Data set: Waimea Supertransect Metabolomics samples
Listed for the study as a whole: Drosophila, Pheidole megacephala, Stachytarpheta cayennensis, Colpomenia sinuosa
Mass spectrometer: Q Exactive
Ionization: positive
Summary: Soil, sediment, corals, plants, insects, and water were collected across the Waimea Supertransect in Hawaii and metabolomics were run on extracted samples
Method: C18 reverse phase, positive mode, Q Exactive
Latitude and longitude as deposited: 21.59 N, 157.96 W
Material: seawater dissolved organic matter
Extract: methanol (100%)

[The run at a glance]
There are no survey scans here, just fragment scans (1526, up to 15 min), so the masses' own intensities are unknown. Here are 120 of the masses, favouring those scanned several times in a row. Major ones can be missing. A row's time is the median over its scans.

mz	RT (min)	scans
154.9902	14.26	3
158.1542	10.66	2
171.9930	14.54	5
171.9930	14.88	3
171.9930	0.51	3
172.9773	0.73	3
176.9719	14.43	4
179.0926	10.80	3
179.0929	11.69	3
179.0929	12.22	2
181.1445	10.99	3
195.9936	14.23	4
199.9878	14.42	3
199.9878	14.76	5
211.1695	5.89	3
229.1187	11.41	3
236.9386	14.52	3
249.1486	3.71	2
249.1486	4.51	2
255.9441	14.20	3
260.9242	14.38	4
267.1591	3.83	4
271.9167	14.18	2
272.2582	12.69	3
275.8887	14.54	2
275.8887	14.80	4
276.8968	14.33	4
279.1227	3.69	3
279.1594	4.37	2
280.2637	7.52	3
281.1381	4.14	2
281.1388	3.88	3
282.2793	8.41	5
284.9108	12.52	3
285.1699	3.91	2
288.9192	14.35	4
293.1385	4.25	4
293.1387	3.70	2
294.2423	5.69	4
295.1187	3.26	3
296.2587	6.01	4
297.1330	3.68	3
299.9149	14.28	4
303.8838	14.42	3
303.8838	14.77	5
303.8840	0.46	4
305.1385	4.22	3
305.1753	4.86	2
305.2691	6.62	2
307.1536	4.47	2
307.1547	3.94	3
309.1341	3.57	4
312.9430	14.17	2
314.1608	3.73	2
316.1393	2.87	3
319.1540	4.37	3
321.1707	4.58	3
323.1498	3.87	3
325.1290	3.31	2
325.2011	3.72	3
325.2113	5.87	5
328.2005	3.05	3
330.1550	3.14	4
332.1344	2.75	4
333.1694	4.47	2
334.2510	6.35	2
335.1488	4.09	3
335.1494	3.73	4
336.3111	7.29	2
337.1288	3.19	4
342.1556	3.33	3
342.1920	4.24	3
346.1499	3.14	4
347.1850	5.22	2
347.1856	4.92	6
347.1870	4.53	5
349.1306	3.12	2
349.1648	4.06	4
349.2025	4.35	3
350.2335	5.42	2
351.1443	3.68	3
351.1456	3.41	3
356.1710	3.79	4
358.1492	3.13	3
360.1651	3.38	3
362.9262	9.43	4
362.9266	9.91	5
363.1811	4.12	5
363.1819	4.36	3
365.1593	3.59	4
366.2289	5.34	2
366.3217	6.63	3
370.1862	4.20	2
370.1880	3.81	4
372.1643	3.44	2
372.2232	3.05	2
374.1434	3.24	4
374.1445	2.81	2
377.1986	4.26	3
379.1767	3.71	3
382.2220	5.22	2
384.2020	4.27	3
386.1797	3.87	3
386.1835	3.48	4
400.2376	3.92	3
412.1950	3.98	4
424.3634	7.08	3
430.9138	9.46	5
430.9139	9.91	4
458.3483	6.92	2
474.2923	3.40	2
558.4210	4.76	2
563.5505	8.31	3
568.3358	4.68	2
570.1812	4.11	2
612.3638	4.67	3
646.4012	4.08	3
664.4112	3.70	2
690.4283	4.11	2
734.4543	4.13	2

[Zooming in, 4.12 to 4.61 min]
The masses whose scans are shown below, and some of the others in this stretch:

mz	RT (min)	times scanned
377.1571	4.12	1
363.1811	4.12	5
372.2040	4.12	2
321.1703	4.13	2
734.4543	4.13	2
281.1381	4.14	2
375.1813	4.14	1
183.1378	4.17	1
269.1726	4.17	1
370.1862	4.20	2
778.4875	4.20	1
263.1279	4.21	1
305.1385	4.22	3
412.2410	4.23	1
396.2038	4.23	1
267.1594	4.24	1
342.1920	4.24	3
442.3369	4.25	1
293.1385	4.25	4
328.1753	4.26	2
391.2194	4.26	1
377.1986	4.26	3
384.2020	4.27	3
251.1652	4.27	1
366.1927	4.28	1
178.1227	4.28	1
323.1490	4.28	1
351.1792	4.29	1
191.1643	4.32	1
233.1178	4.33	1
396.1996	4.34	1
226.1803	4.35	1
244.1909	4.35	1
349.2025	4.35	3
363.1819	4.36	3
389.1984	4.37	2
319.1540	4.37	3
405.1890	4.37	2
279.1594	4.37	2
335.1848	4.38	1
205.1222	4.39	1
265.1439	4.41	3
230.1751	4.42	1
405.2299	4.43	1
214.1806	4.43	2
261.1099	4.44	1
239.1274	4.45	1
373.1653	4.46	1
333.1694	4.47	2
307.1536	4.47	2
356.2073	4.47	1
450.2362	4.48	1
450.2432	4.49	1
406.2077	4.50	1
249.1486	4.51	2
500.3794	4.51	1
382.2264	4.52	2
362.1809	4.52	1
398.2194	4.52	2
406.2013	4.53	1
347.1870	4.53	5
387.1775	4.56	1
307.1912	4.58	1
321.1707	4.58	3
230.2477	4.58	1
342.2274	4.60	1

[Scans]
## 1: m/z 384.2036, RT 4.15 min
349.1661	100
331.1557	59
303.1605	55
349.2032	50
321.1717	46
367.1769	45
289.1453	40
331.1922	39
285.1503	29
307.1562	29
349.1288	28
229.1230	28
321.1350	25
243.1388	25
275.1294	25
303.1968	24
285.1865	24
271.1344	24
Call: Ion C19H30NO7+, likely [M+NH4]+ of C19H26O7; structure open.
Peaks: 243.1388: C16H19O2+ | 271.1344: C17H19O3+ | 275.1294: C16H19O4+ | 285.1503: C18H21O3+ | 289.1453: C17H21O4+ | 303.1605: C18H23O4+ | 307.1562: C17H23O5+ (loss of C2H7NO2) | 321.1350: C17H21O6+ | 321.1717: C18H25O5+ (loss of CH5NO2) | 331.1557: C19H23O5+ (loss of 2 H2O + NH3) | 349.1661: C19H25O6+ (loss of H2O + NH3) | 367.1769: C19H27O7+ (loss of NH3)

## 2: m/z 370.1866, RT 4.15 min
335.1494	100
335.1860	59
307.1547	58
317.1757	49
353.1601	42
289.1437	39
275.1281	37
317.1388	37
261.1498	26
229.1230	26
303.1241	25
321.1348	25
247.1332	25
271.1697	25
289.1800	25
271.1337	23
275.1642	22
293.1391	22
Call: Ion C18H28NO7+, likely [M+NH4]+ of C18H24O7; structure open.
Peaks: 229.1230: C15H17O2+ | 247.1332: C15H19O3+ (loss of C3H9NO4) | 261.1498: C16H21O3+ (loss of C2H7NO4) | 271.1337: C17H19O3+ | 275.1281: C16H19O4+ | 275.1642: C17H23O3+ (loss of CH5NO4) | 289.1437: C17H21O4+ | 293.1391: C16H21O5+ (loss of C2H7NO2) | 303.1241: C17H19O5+ | 307.1547: C17H23O5+ (loss of CH5NO2) | 317.1388: C18H21O5+ (loss of 2 H2O + NH3) | 321.1348: C17H21O6+ | 335.1494: C18H23O6+ (loss of H2O + NH3) | 353.1601: C18H25O7+ (loss of NH3)

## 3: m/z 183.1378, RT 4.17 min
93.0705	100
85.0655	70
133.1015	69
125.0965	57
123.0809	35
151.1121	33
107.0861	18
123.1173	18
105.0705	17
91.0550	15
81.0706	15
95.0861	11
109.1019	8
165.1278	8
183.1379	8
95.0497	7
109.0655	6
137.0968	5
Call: The ion is C11H19O2+.
Peaks: 81.0706: C6H9+ (loss of C5H10O2) | 85.0655: C5H9O+ (loss of C6H10O) | 91.0550: C7H7+ | 93.0705: C7H9+ (loss of C4H10O2) | 95.0497: C6H7O+ (loss of C5H12O) | 95.0861: C7H11+ (loss of C4H8O2) | 105.0705: C8H9+ | 107.0861: C8H11+ (loss of C3H8O2) | 109.0655: C7H9O+ (loss of C4H10O) | 109.1019: C8H13+ (loss of C3H6O2) | 123.0809: C8H11O+ (loss of C3H8O) | 123.1173: C9H15+ (loss of C2H4O2) | 125.0965: C8H13O+ (loss of C3H6O) | 133.1015: C10H13+ | 137.0968: C9H13O+ (loss of C2H6O) | 151.1121: C10H15O+ (loss of CH4O) | 165.1278: C11H17O+ (loss of H2O) | 183.1379: precursor

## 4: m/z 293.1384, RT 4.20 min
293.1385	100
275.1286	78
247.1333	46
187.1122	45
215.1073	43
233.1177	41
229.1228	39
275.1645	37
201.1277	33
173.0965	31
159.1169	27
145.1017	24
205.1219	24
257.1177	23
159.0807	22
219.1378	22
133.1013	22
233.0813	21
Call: The ion is C16H21O5+.
Peaks: 133.1013: C10H13+ (loss of C6H8O5) | 145.1017: C11H13+ (loss of C5H8O5) | 159.0807: C11H11O+ (loss of C5H10O4) | 159.1169: C12H15+ (loss of C4H6O5) | 173.0965: C12H13O+ (loss of C4H8O4) | 187.1122: C13H15O+ (loss of C3H6O4) | 201.1277: C14H17O+ (loss of C2H4O4) | 215.1073: C14H15O2+ (loss of C2H6O3) | 219.1378: C14H19O2+ (loss of C2H2O3) | 229.1228: C15H17O2+ (loss of CH2O2 + H2O) | 233.0813: C13H13O4+ (loss of C3H8O) | 233.1177: C14H17O3+ (loss of C2H4O2) | 247.1333: C15H19O3+ (loss of CH2O2) | 257.1177: C16H17O3+ (loss of 2 H2O) | 275.1286: C16H19O4+ (loss of H2O) | 293.1385: precursor

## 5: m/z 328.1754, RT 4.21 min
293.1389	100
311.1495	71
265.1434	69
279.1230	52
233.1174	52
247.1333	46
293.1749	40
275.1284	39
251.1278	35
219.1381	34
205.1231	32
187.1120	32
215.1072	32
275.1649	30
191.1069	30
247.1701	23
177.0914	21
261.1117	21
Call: Ion C16H26NO6+, likely [M+NH4]+ of C16H22O6; structure open.
Peaks: 177.0914: C11H13O2+ (loss of C5H13NO4) | 187.1120: C13H15O+ | 191.1069: C12H15O2+ (loss of C4H11NO4) | 205.1231: C13H17O2+ (loss of C3H9NO4) | 215.1072: C14H15O2+ | 219.1381: C14H19O2+ (loss of C2H7NO4) | 233.1174: C14H17O3+ | 247.1333: C15H19O3+ | 251.1278: C14H19O4+ (loss of C2H7NO2) | 265.1434: C15H21O4+ (loss of CH5NO2) | 275.1284: C16H19O4+ (loss of 2 H2O + NH3) | 279.1230: C15H19O5+ | 293.1389: C16H21O5+ (loss of H2O + NH3) | 311.1495: C16H23O6+ (loss of NH3)

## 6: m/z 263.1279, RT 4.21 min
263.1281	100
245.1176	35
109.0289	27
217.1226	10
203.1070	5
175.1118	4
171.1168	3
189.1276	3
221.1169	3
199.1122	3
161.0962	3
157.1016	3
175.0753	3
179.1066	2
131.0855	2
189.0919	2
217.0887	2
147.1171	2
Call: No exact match. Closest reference: Terrecyclic Acid, C=C1C(=O)CC2C3CCC(C(=O)O)C12CC3(C)C ([M+H]+ 249.1485), shifted by +13.9793 (+O -H2). Formula C15H18O4, [M+H]+. The formula is firmer than the structure.
Peaks: 131.0855: C10H11+ (loss of C5H8O4) | 147.1171: C11H15+ (loss of C4H4O4) | 157.1016: C12H13+ (loss of C3H6O4) | 161.0962: C11H13O+ (loss of C4H6O3) | 171.1168: C13H15+ (loss of C2H4O4) | 175.0753: C11H11O2+ (loss of C4H8O2) | 175.1118: C12H15O+ (loss of C3H4O3) | 189.0919: C12H13O2+ (loss of C3H6O2) | 189.1276: C13H17O+ (loss of C2H2O3) | 199.1122: C14H15O+ (loss of CH2O2 + H2O) | 203.1070: C13H15O2+ (loss of C2H4O2) | 217.1226: C14H17O2+ (loss of CH2O2) | 245.1176: C15H17O3+ (loss of H2O) | 263.1281: precursor

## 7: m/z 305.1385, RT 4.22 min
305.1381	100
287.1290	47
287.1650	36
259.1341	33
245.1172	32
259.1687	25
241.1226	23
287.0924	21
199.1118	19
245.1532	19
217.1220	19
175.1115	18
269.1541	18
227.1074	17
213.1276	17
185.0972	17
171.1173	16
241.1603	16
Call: The ion is C17H21O5+. Possibly formed in the source.
Peaks: 171.1173: C13H15+ (loss of C4H6O5) | 175.1115: C12H15O+ (loss of C5H6O4) | 185.0972: C13H13O+ (loss of C4H8O4) | 199.1118: C14H15O+ (loss of C3H6O4) | 213.1276: C15H17O+ (loss of C2H4O4) | 227.1074: C15H15O2+ (loss of C2H6O3) | 241.1226: C16H17O2+ (loss of CH2O2 + H2O) | 245.1172: C15H17O3+ (loss of C2H4O2) | 259.1341: C16H19O3+ (loss of CH2O2) | 287.1290: C17H19O4+ (loss of H2O) | 305.1381: precursor

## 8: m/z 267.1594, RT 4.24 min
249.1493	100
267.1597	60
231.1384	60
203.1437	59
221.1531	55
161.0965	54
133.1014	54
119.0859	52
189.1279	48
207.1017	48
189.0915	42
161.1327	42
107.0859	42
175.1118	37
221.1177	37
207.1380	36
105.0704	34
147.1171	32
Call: The ion is C15H23O4+.
Peaks: 105.0704: C8H9+ (loss of C7H14O4) | 107.0859: C8H11+ (loss of C7H12O4) | 119.0859: C9H11+ (loss of C6H12O4) | 133.1014: C10H13+ (loss of C5H10O4) | 147.1171: C11H15+ (loss of C4H8O4) | 161.0965: C11H13O+ (loss of C4H10O3) | 161.1327: C12H17+ (loss of C3H6O4) | 175.1118: C12H15O+ (loss of C3H8O3) | 189.0915: C12H13O2+ | 189.1279: C13H17O+ (loss of C2H6O3) | 203.1437: C14H19O+ (loss of CH2O2 + H2O) | 207.1017: C12H15O3+ (loss of C3H8O) | 207.1380: C13H19O2+ (loss of C2H4O2) | 221.1177: C13H17O3+ (loss of C2H6O) | 231.1384: C15H19O2+ (loss of 2 H2O) | 249.1493: C15H21O3+ (loss of H2O) | 267.1597: precursor

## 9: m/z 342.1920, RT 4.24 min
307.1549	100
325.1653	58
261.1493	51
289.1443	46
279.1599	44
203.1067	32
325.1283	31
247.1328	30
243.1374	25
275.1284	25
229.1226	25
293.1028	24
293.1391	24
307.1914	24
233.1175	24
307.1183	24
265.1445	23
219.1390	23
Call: Ion C17H28NO6+, likely [M+NH4]+ of C17H24O6; structure open.
Peaks: 219.1390: C14H19O2+ (loss of C3H9NO4) | 229.1226: C15H17O2+ | 233.1175: C14H17O3+ | 247.1328: C15H19O3+ | 261.1493: C16H21O3+ | 265.1445: C15H21O4+ (loss of C2H7NO2) | 275.1284: C16H19O4+ | 279.1599: C16H23O4+ (loss of CH5NO2) | 289.1443: C17H21O4+ (loss of 2 H2O + NH3) | 293.1391: C16H21O5+ | 307.1549: C17H23O5+ (loss of H2O + NH3) | 325.1653: C17H25O6+ (loss of NH3)

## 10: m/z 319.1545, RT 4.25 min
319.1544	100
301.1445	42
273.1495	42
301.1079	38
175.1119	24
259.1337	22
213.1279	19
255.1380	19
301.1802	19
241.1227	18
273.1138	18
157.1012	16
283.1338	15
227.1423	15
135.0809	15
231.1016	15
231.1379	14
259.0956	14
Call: The ion is C18H23O5+.
Peaks: 135.0809: C9H11O+ (loss of C9H12O4) | 157.1012: C12H13+ (loss of C6H10O5) | 175.1119: C12H15O+ (loss of C6H8O4) | 213.1279: C15H17O+ (loss of C3H6O4) | 231.1016: C14H15O3+ (loss of C4H8O2) | 231.1379: C15H19O2+ (loss of C3H4O3) | 241.1227: C16H17O2+ (loss of C2H6O3) | 255.1380: C17H19O2+ (loss of CH2O2 + H2O) | 259.1337: C16H19O3+ (loss of C2H4O2) | 273.1138: C16H17O4+ (loss of C2H6O) | 273.1495: C17H21O3+ (loss of CH2O2) | 283.1338: C18H19O3+ (loss of 2 H2O) | 301.1445: C18H21O4+ (loss of H2O) | 319.1544: precursor

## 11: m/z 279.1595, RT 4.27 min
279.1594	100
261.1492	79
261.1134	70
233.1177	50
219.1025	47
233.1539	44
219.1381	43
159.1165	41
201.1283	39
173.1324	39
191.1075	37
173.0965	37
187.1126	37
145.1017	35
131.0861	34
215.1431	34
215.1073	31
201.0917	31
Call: The ion is C16H23O4+.
Peaks: 131.0861: C10H11+ (loss of C6H12O4) | 145.1017: C11H13+ (loss of C5H10O4) | 173.0965: C12H13O+ (loss of C4H10O3) | 173.1324: C13H17+ (loss of C3H6O4) | 187.1126: C13H15O+ (loss of C3H8O3) | 191.1075: C12H15O2+ (loss of C4H8O2) | 201.0917: C13H13O2+ | 201.1283: C14H17O+ (loss of C2H6O3) | 215.1073: C14H15O2+ | 215.1431: C15H19O+ (loss of CH2O2 + H2O) | 219.1025: C13H15O3+ (loss of C3H8O) | 219.1381: C14H19O2+ (loss of C2H4O2) | 233.1177: C14H17O3+ (loss of C2H6O) | 233.1539: C15H21O2+ (loss of CH2O2) | 261.1492: C16H21O3+ (loss of H2O) | 279.1594: precursor

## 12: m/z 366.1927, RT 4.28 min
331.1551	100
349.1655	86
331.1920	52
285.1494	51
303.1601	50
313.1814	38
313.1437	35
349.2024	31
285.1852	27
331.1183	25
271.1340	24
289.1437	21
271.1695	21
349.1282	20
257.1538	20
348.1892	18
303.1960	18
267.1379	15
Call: Ion C19H28NO6+, likely [M+NH4]+ of C19H24O6; structure open.
Peaks: 257.1538: C17H21O2+ (loss of C2H7NO4) | 267.1379: C18H19O2+ | 271.1340: C17H19O3+ | 271.1695: C18H23O2+ (loss of CH5NO4) | 285.1494: C18H21O3+ | 289.1437: C17H21O4+ (loss of C2H7NO2) | 303.1601: C18H23O4+ (loss of CH5NO2) | 313.1437: C19H21O4+ (loss of 2 H2O + NH3) | 331.1551: C19H23O5+ (loss of H2O + NH3) | 349.1655: C19H25O6+ (loss of NH3)

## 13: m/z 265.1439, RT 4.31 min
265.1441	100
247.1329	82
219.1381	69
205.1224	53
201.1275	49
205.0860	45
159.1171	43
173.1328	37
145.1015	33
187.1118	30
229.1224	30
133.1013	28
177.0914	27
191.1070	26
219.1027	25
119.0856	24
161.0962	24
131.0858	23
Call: The ion is C15H21O4+.
Peaks: 119.0856: C9H11+ (loss of C6H10O4) | 131.0858: C10H11+ (loss of C5H10O4) | 133.1013: C10H13+ (loss of C5H8O4) | 145.1015: C11H13+ (loss of C4H8O4) | 159.1171: C12H15+ (loss of C3H6O4) | 161.0962: C11H13O+ (loss of C4H8O3) | 173.1328: C13H17+ (loss of C2H4O4) | 177.0914: C11H13O2+ (loss of C4H8O2) | 187.1118: C13H15O+ (loss of C2H6O3) | 191.1070: C12H15O2+ (loss of C3H6O2) | 201.1275: C14H17O+ (loss of CH2O2 + H2O) | 205.0860: C12H13O3+ (loss of C3H8O) | 205.1224: C13H17O2+ (loss of C2H4O2) | 219.1027: C13H15O3+ (loss of C2H6O) | 219.1381: C14H19O2+ (loss of CH2O2) | 229.1224: C15H17O2+ (loss of 2 H2O) | 247.1329: C15H19O3+ (loss of H2O) | 265.1441: precursor

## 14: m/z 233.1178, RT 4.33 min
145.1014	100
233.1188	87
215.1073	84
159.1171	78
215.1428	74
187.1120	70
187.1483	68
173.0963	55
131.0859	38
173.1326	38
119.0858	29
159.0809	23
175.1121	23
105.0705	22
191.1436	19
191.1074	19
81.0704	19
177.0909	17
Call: The ion is C14H17O3+.
Peaks: 81.0704: C6H9+ (loss of C8H8O3) | 105.0705: C8H9+ (loss of C6H8O3) | 119.0858: C9H11+ (loss of C5H6O3) | 131.0859: C10H11+ (loss of C4H6O3) | 145.1014: C11H13+ (loss of C3H4O3) | 159.0809: C11H11O+ (loss of C3H6O2) | 159.1171: C12H15+ (loss of C2H2O3) | 173.0963: C12H13O+ (loss of C2H4O2) | 175.1121: C12H15O+ (loss of C2H2O2) | 177.0909: C11H13O2+ (loss of C3H4O) | 187.1120: C13H15O+ (loss of CH2O2) | 191.1074: C12H15O2+ (loss of C2H2O) | 215.1073: C14H15O2+ (loss of H2O) | 233.1188: precursor

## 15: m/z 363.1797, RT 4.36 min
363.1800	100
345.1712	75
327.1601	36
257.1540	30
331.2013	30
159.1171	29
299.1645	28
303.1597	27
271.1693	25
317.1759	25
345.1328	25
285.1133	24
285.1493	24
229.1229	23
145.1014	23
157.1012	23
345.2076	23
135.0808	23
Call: The ion is C20H27O6+.
Peaks: 135.0808: C9H11O+ | 145.1014: C11H13+ | 157.1012: C12H13+ | 159.1171: C12H15+ | 229.1229: C15H17O2+ (loss of C5H10O4) | 257.1540: C17H21O2+ (loss of C3H6O4) | 271.1693: C18H23O2+ (loss of C2H4O4) | 285.1133: C17H17O4+ | 285.1493: C18H21O3+ (loss of C2H6O3) | 299.1645: C19H23O3+ (loss of CH2O2 + H2O) | 303.1597: C18H23O4+ (loss of C2H4O2) | 317.1759: C19H25O4+ (loss of CH2O2) | 327.1601: C20H23O4+ (loss of 2 H2O) | 345.1712: C20H25O5+ (loss of H2O) | 363.1800: precursor

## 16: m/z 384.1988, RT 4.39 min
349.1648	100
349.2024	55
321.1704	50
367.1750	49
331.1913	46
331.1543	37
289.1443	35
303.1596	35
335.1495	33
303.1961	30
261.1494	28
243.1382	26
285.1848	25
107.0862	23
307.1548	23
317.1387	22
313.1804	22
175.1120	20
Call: Neutral losses: NH3 to 367.1750. By mass alone: 107.0862 C8H11+.

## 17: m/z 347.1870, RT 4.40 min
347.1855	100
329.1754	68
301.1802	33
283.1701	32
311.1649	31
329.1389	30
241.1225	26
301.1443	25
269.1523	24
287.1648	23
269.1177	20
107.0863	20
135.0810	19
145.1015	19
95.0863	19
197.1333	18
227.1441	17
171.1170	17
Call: The ion is C20H27O5+.
Peaks: 95.0863: C7H11+ | 107.0863: C8H11+ | 135.0810: C9H11O+ | 145.1015: C11H13+ | 171.1170: C13H15+ (loss of C7H12O5) | 197.1333: C15H17+ (loss of C5H10O5) | 227.1441: C16H19O+ (loss of C4H8O4) | 241.1225: C16H17O2+ (loss of C4H10O3) | 269.1177: C17H17O3+ | 283.1701: C19H23O2+ (loss of CH2O2 + H2O) | 287.1648: C18H23O3+ (loss of C2H4O2) | 301.1443: C18H21O4+ (loss of C2H6O) | 301.1802: C19H25O3+ (loss of CH2O2) | 311.1649: C20H23O3+ (loss of 2 H2O) | 329.1754: C20H25O4+ (loss of H2O) | 347.1855: precursor

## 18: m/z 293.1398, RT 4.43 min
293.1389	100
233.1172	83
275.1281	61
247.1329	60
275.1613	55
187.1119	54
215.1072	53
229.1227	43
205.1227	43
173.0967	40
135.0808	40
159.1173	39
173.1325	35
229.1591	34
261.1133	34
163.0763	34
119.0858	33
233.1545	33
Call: The ion is C16H21O5+.
Peaks: 119.0858: C9H11+ (loss of C7H10O5) | 135.0808: C9H11O+ (loss of C7H10O4) | 159.1173: C12H15+ (loss of C4H6O5) | 163.0763: C10H11O2+ (loss of C6H10O3) | 173.0967: C12H13O+ (loss of C4H8O4) | 173.1325: C13H17+ (loss of C3H4O5) | 187.1119: C13H15O+ (loss of C3H6O4) | 205.1227: C13H17O2+ (loss of C3H4O3) | 215.1072: C14H15O2+ (loss of C2H6O3) | 229.1227: C15H17O2+ (loss of CH2O2 + H2O) | 233.1172: C14H17O3+ (loss of C2H4O2) | 247.1329: C15H19O3+ (loss of CH2O2) | 261.1133: C15H17O4+ (loss of CH4O) | 275.1281: C16H19O4+ (loss of H2O) | 293.1389: precursor

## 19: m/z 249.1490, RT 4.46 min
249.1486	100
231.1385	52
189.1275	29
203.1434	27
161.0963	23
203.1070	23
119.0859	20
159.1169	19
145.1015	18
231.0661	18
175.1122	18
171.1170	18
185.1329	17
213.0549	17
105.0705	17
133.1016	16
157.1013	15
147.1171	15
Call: The ion is C15H21O3+.
Peaks: 105.0705: C8H9+ (loss of C7H12O3) | 119.0859: C9H11+ (loss of C6H10O3) | 133.1016: C10H13+ (loss of C5H8O3) | 145.1015: C11H13+ (loss of C4H8O3) | 147.1171: C11H15+ (loss of C4H6O3) | 157.1013: C12H13+ (loss of C3H8O3) | 159.1169: C12H15+ (loss of C3H6O3) | 161.0963: C11H13O+ (loss of C4H8O2) | 171.1170: C13H15+ (loss of C2H6O3) | 175.1122: C12H15O+ (loss of C3H6O2) | 185.1329: C14H17+ (loss of CH2O2 + H2O) | 189.1275: C13H17O+ (loss of C2H4O2) | 203.1070: C13H15O2+ (loss of C2H6O) | 203.1434: C14H19O+ (loss of CH2O2) | 231.1385: C15H19O2+ (loss of H2O) | 249.1486: precursor
Candidates for C15H20O3 [M+H]+, with the chance of each: Damsin, C=C1C(=O)OC2C1CCC(C)C1CCC(=O)C12C (0.09) | parthenolide, C=C1C(=O)OC2C1CCC(C)=CCCC1(C)OC21 (0.08) | none of these (0.83)

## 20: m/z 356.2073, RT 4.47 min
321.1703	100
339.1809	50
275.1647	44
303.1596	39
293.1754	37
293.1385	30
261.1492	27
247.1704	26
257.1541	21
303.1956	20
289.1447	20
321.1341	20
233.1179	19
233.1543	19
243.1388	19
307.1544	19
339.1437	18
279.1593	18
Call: Ion C18H30NO6+, likely [M+NH4]+ of C18H26O6; structure open.
Peaks: 233.1543: C15H21O2+ (loss of C3H9NO4) | 243.1388: C16H19O2+ | 247.1704: C16H23O2+ (loss of C2H7NO4) | 257.1541: C17H21O2+ | 261.1492: C16H21O3+ | 275.1647: C17H23O3+ | 279.1593: C16H23O4+ (loss of C2H7NO2) | 289.1447: C17H21O4+ | 293.1385: C16H21O5+ | 293.1754: C17H25O4+ (loss of CH5NO2) | 303.1596: C18H23O4+ (loss of 2 H2O + NH3) | 307.1544: C17H23O5+ | 321.1703: C18H25O5+ (loss of H2O + NH3) | 339.1809: C18H27O6+ (loss of NH3)

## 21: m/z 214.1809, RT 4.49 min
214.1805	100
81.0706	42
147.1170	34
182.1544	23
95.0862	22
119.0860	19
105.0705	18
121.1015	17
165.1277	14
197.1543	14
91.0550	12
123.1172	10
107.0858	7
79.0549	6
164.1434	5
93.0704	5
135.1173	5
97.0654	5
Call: Ion C12H24NO2+, likely [M+H]+ of C12H23NO2; structure open.
Peaks: 79.0549: C6H7+ | 81.0706: C6H9+ (loss of C6H15NO2) | 91.0550: C7H7+ | 93.0704: C7H9+ | 95.0862: C7H11+ (loss of C5H13NO2) | 97.0654: C6H9O+ (loss of C6H15NO) | 105.0705: C8H9+ | 107.0858: C8H11+ | 119.0860: C9H11+ | 121.1015: C9H13+ | 123.1172: C9H15+ (loss of C3H9NO2) | 135.1173: C10H15+ | 147.1170: C11H15+ | 164.1434: C11H18N+ | 165.1277: C11H17O+ | 182.1544: C11H20NO+ (loss of CH4O) | 197.1543: C12H21O2+ (loss of NH3) | 214.1805: precursor

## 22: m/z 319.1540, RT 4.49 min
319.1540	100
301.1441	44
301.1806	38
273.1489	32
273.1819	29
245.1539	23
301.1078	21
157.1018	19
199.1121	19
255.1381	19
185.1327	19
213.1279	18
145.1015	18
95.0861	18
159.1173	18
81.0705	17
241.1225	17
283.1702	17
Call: The ion is C18H23O5+.
Peaks: 81.0705: C6H9+ | 95.0861: C7H11+ | 145.1015: C11H13+ (loss of C7H10O5) | 157.1018: C12H13+ (loss of C6H10O5) | 159.1173: C12H15+ (loss of C6H8O5) | 185.1327: C14H17+ (loss of C4H6O5) | 199.1121: C14H15O+ (loss of C4H8O4) | 213.1279: C15H17O+ (loss of C3H6O4) | 241.1225: C16H17O2+ (loss of C2H6O3) | 245.1539: C16H21O2+ (loss of C2H2O3) | 255.1381: C17H19O2+ (loss of CH2O2 + H2O) | 273.1489: C17H21O3+ (loss of CH2O2) | 301.1441: C18H21O4+ (loss of H2O) | 319.1540: precursor

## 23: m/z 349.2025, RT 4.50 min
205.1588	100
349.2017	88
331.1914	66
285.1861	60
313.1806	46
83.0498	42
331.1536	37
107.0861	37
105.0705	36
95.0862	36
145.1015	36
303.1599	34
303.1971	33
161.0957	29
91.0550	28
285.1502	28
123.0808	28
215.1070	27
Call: The ion is C20H29O5+.
Peaks: 83.0498: C5H7O+ | 91.0550: C7H7+ | 95.0862: C7H11+ | 105.0705: C8H9+ | 107.0861: C8H11+ | 123.0808: C8H11O+ | 145.1015: C11H13+ | 205.1588: C14H21O+ (loss of C6H8O4) | 215.1070: C14H15O2+ (loss of C6H14O3) | 285.1502: C18H21O3+ | 285.1861: C19H25O2+ (loss of CH2O2 + H2O) | 303.1599: C18H23O4+ (loss of C2H6O) | 303.1971: C19H27O3+ (loss of CH2O2) | 313.1806: C20H25O3+ (loss of 2 H2O) | 331.1914: C20H27O4+ (loss of H2O) | 349.2017: precursor

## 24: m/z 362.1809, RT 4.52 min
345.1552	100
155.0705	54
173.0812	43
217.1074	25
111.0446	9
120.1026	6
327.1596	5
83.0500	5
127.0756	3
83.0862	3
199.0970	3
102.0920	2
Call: The ion is C16H28NO8+. Likely class: Carboxylic acids and derivatives.
Peaks: 83.0500: C5H7O+ | 111.0446: C6H7O2+ | 155.0705: C8H11O3+ | 173.0812: C8H13O4+ (loss of C8H15NO4) | 217.1074: C10H17O5+ (loss of C6H11NO3) | 345.1552: C16H25O8+ (loss of NH3)

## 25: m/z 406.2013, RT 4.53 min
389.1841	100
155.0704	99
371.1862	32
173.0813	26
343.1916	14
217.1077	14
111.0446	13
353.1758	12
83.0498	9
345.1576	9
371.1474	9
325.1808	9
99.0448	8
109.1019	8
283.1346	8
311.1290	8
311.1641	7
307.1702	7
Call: By mass alone: 109.1019 C8H13+, 99.0448 C5H7O2+, 83.0498 C5H7O+.

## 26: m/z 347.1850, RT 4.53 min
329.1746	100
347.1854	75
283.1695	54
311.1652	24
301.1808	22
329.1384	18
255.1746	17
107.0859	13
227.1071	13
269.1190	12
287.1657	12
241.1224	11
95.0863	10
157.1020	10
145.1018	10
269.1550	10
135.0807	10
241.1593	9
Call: The ion is C20H27O5+.
Peaks: 95.0863: C7H11+ | 107.0859: C8H11+ | 135.0807: C9H11O+ | 145.1018: C11H13+ | 157.1020: C12H13+ (loss of C8H14O5) | 227.1071: C15H15O2+ (loss of C5H12O3) | 241.1224: C16H17O2+ (loss of C4H10O3) | 241.1593: C17H21O+ (loss of C3H6O4) | 255.1746: C18H23O+ (loss of C2H4O4) | 269.1190: C17H17O3+ | 269.1550: C18H21O2+ (loss of C2H6O3) | 283.1695: C19H23O2+ (loss of CH2O2 + H2O) | 287.1657: C18H23O3+ (loss of C2H4O2) | 301.1808: C19H25O3+ (loss of CH2O2) | 311.1652: C20H23O3+ (loss of 2 H2O) | 329.1746: C20H25O4+ (loss of H2O) | 347.1854: precursor

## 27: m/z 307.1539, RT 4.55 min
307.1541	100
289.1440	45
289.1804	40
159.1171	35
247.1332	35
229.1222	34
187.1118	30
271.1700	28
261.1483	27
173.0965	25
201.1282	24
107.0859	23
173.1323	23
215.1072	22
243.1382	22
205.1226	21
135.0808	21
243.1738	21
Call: The ion is C17H23O5+.
Peaks: 107.0859: C8H11+ | 135.0808: C9H11O+ (loss of C8H12O4) | 159.1171: C12H15+ (loss of C5H8O5) | 173.0965: C12H13O+ (loss of C5H10O4) | 173.1323: C13H17+ (loss of C4H6O5) | 187.1118: C13H15O+ (loss of C4H8O4) | 201.1282: C14H17O+ (loss of C3H6O4) | 205.1226: C13H17O2+ (loss of C4H6O3) | 215.1072: C14H15O2+ (loss of C3H8O3) | 229.1222: C15H17O2+ (loss of C2H6O3) | 243.1382: C16H19O2+ (loss of CH2O2 + H2O) | 247.1332: C15H19O3+ (loss of C2H4O2) | 261.1483: C16H21O3+ (loss of CH2O2) | 289.1440: C17H21O4+ (loss of H2O) | 307.1541: precursor

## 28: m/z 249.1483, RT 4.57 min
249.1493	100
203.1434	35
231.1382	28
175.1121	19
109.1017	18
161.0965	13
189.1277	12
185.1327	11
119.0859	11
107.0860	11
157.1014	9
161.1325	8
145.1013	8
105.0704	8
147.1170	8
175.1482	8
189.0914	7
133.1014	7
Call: Ion C15H21O3+, likely [M+H]+ of C15H20O3; structure open.
Peaks: 105.0704: C8H9+ (loss of C7H12O3) | 107.0860: C8H11+ (loss of C7H10O3) | 109.1017: C8H13+ (loss of C7H8O3) | 119.0859: C9H11+ (loss of C6H10O3) | 133.1014: C10H13+ (loss of C5H8O3) | 145.1013: C11H13+ (loss of C4H8O3) | 147.1170: C11H15+ (loss of C4H6O3) | 157.1014: C12H13+ (loss of C3H8O3) | 161.0965: C11H13O+ (loss of C4H8O2) | 161.1325: C12H17+ (loss of C3H4O3) | 175.1121: C12H15O+ (loss of C3H6O2) | 175.1482: C13H19+ (loss of C2H2O3) | 185.1327: C14H17+ (loss of CH2O2 + H2O) | 189.0914: C12H13O2+ (loss of C3H8O) | 189.1277: C13H17O+ (loss of C2H4O2) | 203.1434: C14H19O+ (loss of CH2O2) | 231.1382: C15H19O2+ (loss of H2O) | 249.1493: precursor
Candidates for C15H20O3 [M+H]+, with the chance of each: Terrecyclic Acid, C=C1C(=O)CC2C3CCC(C(=O)O)C12CC3(C)C (0.07) | CC1=C2CC3OC3(C)C2CC2C(C1)OC(=O)C2C (0.07) | none of these (0.86)

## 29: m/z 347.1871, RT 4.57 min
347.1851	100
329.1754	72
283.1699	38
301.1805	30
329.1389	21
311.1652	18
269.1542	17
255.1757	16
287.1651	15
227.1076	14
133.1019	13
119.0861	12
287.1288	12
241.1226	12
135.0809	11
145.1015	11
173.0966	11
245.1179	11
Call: The ion is C20H27O5+.
Peaks: 119.0861: C9H11+ | 133.1019: C10H13+ | 135.0809: C9H11O+ | 145.1015: C11H13+ | 173.0966: C12H13O+ (loss of C8H14O4) | 227.1076: C15H15O2+ (loss of C5H12O3) | 241.1226: C16H17O2+ (loss of C4H10O3) | 245.1179: C15H17O3+ (loss of C5H10O2) | 255.1757: C18H23O+ (loss of C2H4O4) | 269.1542: C18H21O2+ (loss of C2H6O3) | 283.1699: C19H23O2+ (loss of CH2O2 + H2O) | 287.1288: C17H19O4+ (loss of C3H8O) | 287.1651: C18H23O3+ (loss of C2H4O2) | 301.1805: C19H25O3+ (loss of CH2O2) | 311.1652: C20H23O3+ (loss of 2 H2O) | 329.1754: C20H25O4+ (loss of H2O) | 347.1851: precursor

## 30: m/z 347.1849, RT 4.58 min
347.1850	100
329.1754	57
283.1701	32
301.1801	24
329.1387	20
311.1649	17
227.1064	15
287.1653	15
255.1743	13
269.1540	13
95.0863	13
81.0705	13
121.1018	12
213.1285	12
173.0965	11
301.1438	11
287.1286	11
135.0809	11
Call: The ion is C20H27O5+.
Peaks: 81.0705: C6H9+ | 95.0863: C7H11+ | 121.1018: C9H13+ | 135.0809: C9H11O+ | 173.0965: C12H13O+ (loss of C8H14O4) | 213.1285: C15H17O+ (loss of C5H10O4) | 227.1064: C15H15O2+ (loss of C5H12O3) | 255.1743: C18H23O+ (loss of C2H4O4) | 269.1540: C18H21O2+ (loss of C2H6O3) | 283.1701: C19H23O2+ (loss of CH2O2 + H2O) | 287.1286: C17H19O4+ (loss of C3H8O) | 287.1653: C18H23O3+ (loss of C2H4O2) | 301.1438: C18H21O4+ (loss of C2H6O) | 301.1801: C19H25O3+ (loss of CH2O2) | 311.1649: C20H23O3+ (loss of 2 H2O) | 329.1754: C20H25O4+ (loss of H2O) | 347.1850: precursor

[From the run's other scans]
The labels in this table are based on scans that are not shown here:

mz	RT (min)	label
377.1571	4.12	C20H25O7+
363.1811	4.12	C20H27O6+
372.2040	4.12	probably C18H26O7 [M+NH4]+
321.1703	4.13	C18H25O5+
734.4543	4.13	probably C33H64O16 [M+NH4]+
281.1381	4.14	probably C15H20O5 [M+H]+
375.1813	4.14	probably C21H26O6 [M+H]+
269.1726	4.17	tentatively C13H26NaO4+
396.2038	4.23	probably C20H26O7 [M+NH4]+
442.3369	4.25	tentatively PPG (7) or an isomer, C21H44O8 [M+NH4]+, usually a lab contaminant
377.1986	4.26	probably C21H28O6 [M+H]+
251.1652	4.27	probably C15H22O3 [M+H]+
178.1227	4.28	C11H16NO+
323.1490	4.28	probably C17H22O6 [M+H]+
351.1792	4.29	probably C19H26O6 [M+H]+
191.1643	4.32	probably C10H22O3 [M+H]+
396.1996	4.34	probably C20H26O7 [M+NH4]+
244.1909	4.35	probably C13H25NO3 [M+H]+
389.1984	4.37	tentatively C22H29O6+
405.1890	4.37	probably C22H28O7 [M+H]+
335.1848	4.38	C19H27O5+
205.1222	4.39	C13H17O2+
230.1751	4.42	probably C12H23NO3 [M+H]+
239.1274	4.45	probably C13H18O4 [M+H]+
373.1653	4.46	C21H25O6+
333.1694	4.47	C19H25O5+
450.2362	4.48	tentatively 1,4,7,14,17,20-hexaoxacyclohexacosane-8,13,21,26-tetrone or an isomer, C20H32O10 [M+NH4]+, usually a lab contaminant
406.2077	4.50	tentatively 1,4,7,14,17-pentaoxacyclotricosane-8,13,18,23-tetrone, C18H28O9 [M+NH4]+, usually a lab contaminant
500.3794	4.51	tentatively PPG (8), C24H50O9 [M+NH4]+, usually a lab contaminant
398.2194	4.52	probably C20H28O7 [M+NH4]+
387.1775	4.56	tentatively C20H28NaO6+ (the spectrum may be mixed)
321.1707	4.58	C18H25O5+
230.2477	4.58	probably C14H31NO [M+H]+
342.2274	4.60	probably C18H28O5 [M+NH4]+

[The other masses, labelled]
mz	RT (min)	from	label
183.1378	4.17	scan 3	C11H19O2+
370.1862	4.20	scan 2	probably C18H24O7 [M+NH4]+
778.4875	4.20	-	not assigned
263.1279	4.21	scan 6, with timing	probably [M+H-H2O]+ of the molecule that gives 281.1381 (C15H20O5)
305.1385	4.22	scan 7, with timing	probably [M+H-H2O]+ of the molecule that gives 323.1490 (C17H22O6)
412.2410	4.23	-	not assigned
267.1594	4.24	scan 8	C15H23O4+
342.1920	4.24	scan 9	probably C17H24O6 [M+NH4]+
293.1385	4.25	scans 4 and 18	C16H21O5+
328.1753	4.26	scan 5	probably C16H22O6 [M+NH4]+
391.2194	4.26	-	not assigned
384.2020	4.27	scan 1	probably C19H26O7 [M+NH4]+
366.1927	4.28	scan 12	probably C19H24O6 [M+NH4]+
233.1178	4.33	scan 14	C14H17O3+
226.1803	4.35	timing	probably [M+H-H2O]+ of the molecule that gives 244.1909 (C13H25NO3)
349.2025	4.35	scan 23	C20H29O5+
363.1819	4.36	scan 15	C20H27O6+
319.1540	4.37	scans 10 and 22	C18H23O5+
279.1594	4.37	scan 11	C16H23O4+
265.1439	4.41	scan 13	C15H21O4+
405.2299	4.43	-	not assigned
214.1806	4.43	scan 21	probably C12H23NO2 [M+H]+
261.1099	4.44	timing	probably [M+Na]+ of the molecule that gives 239.1274 (C13H18O4)
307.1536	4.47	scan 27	C17H23O5+
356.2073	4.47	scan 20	probably C18H26O6 [M+NH4]+
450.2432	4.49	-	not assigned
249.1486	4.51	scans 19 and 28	probably C15H20O3 [M+H]+
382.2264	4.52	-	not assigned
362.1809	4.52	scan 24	C16H28NO8+
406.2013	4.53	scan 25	not assigned
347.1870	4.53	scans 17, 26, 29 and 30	C20H27O5+
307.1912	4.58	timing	probably [M+H-H2O]+ of the molecule that gives 342.2274 (C18H28O5)

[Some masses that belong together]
- At 4.14 min, 2 masses probably come from one molecule, C15H20O5: 281.1381 [M+H]+ and 263.1279 [M+H-H2O]+.
- At 4.28 min, 2 masses probably come from one molecule, C17H22O6: 323.1490 [M+H]+ and 305.1385 [M+H-H2O]+.
- At 4.35 min, 2 masses probably come from one molecule, C13H25NO3: 244.1909 [M+H]+ and 226.1803 [M+H-H2O]+.
- At 4.45 min, 2 masses probably come from one molecule, C13H18O4: 239.1274 [M+H]+ and 261.1099 [M+Na]+.
- At 4.60 min, 2 masses probably come from one molecule, C18H28O5: 342.2274 [M+NH4]+ and 307.1912 [M+H-H2O]+.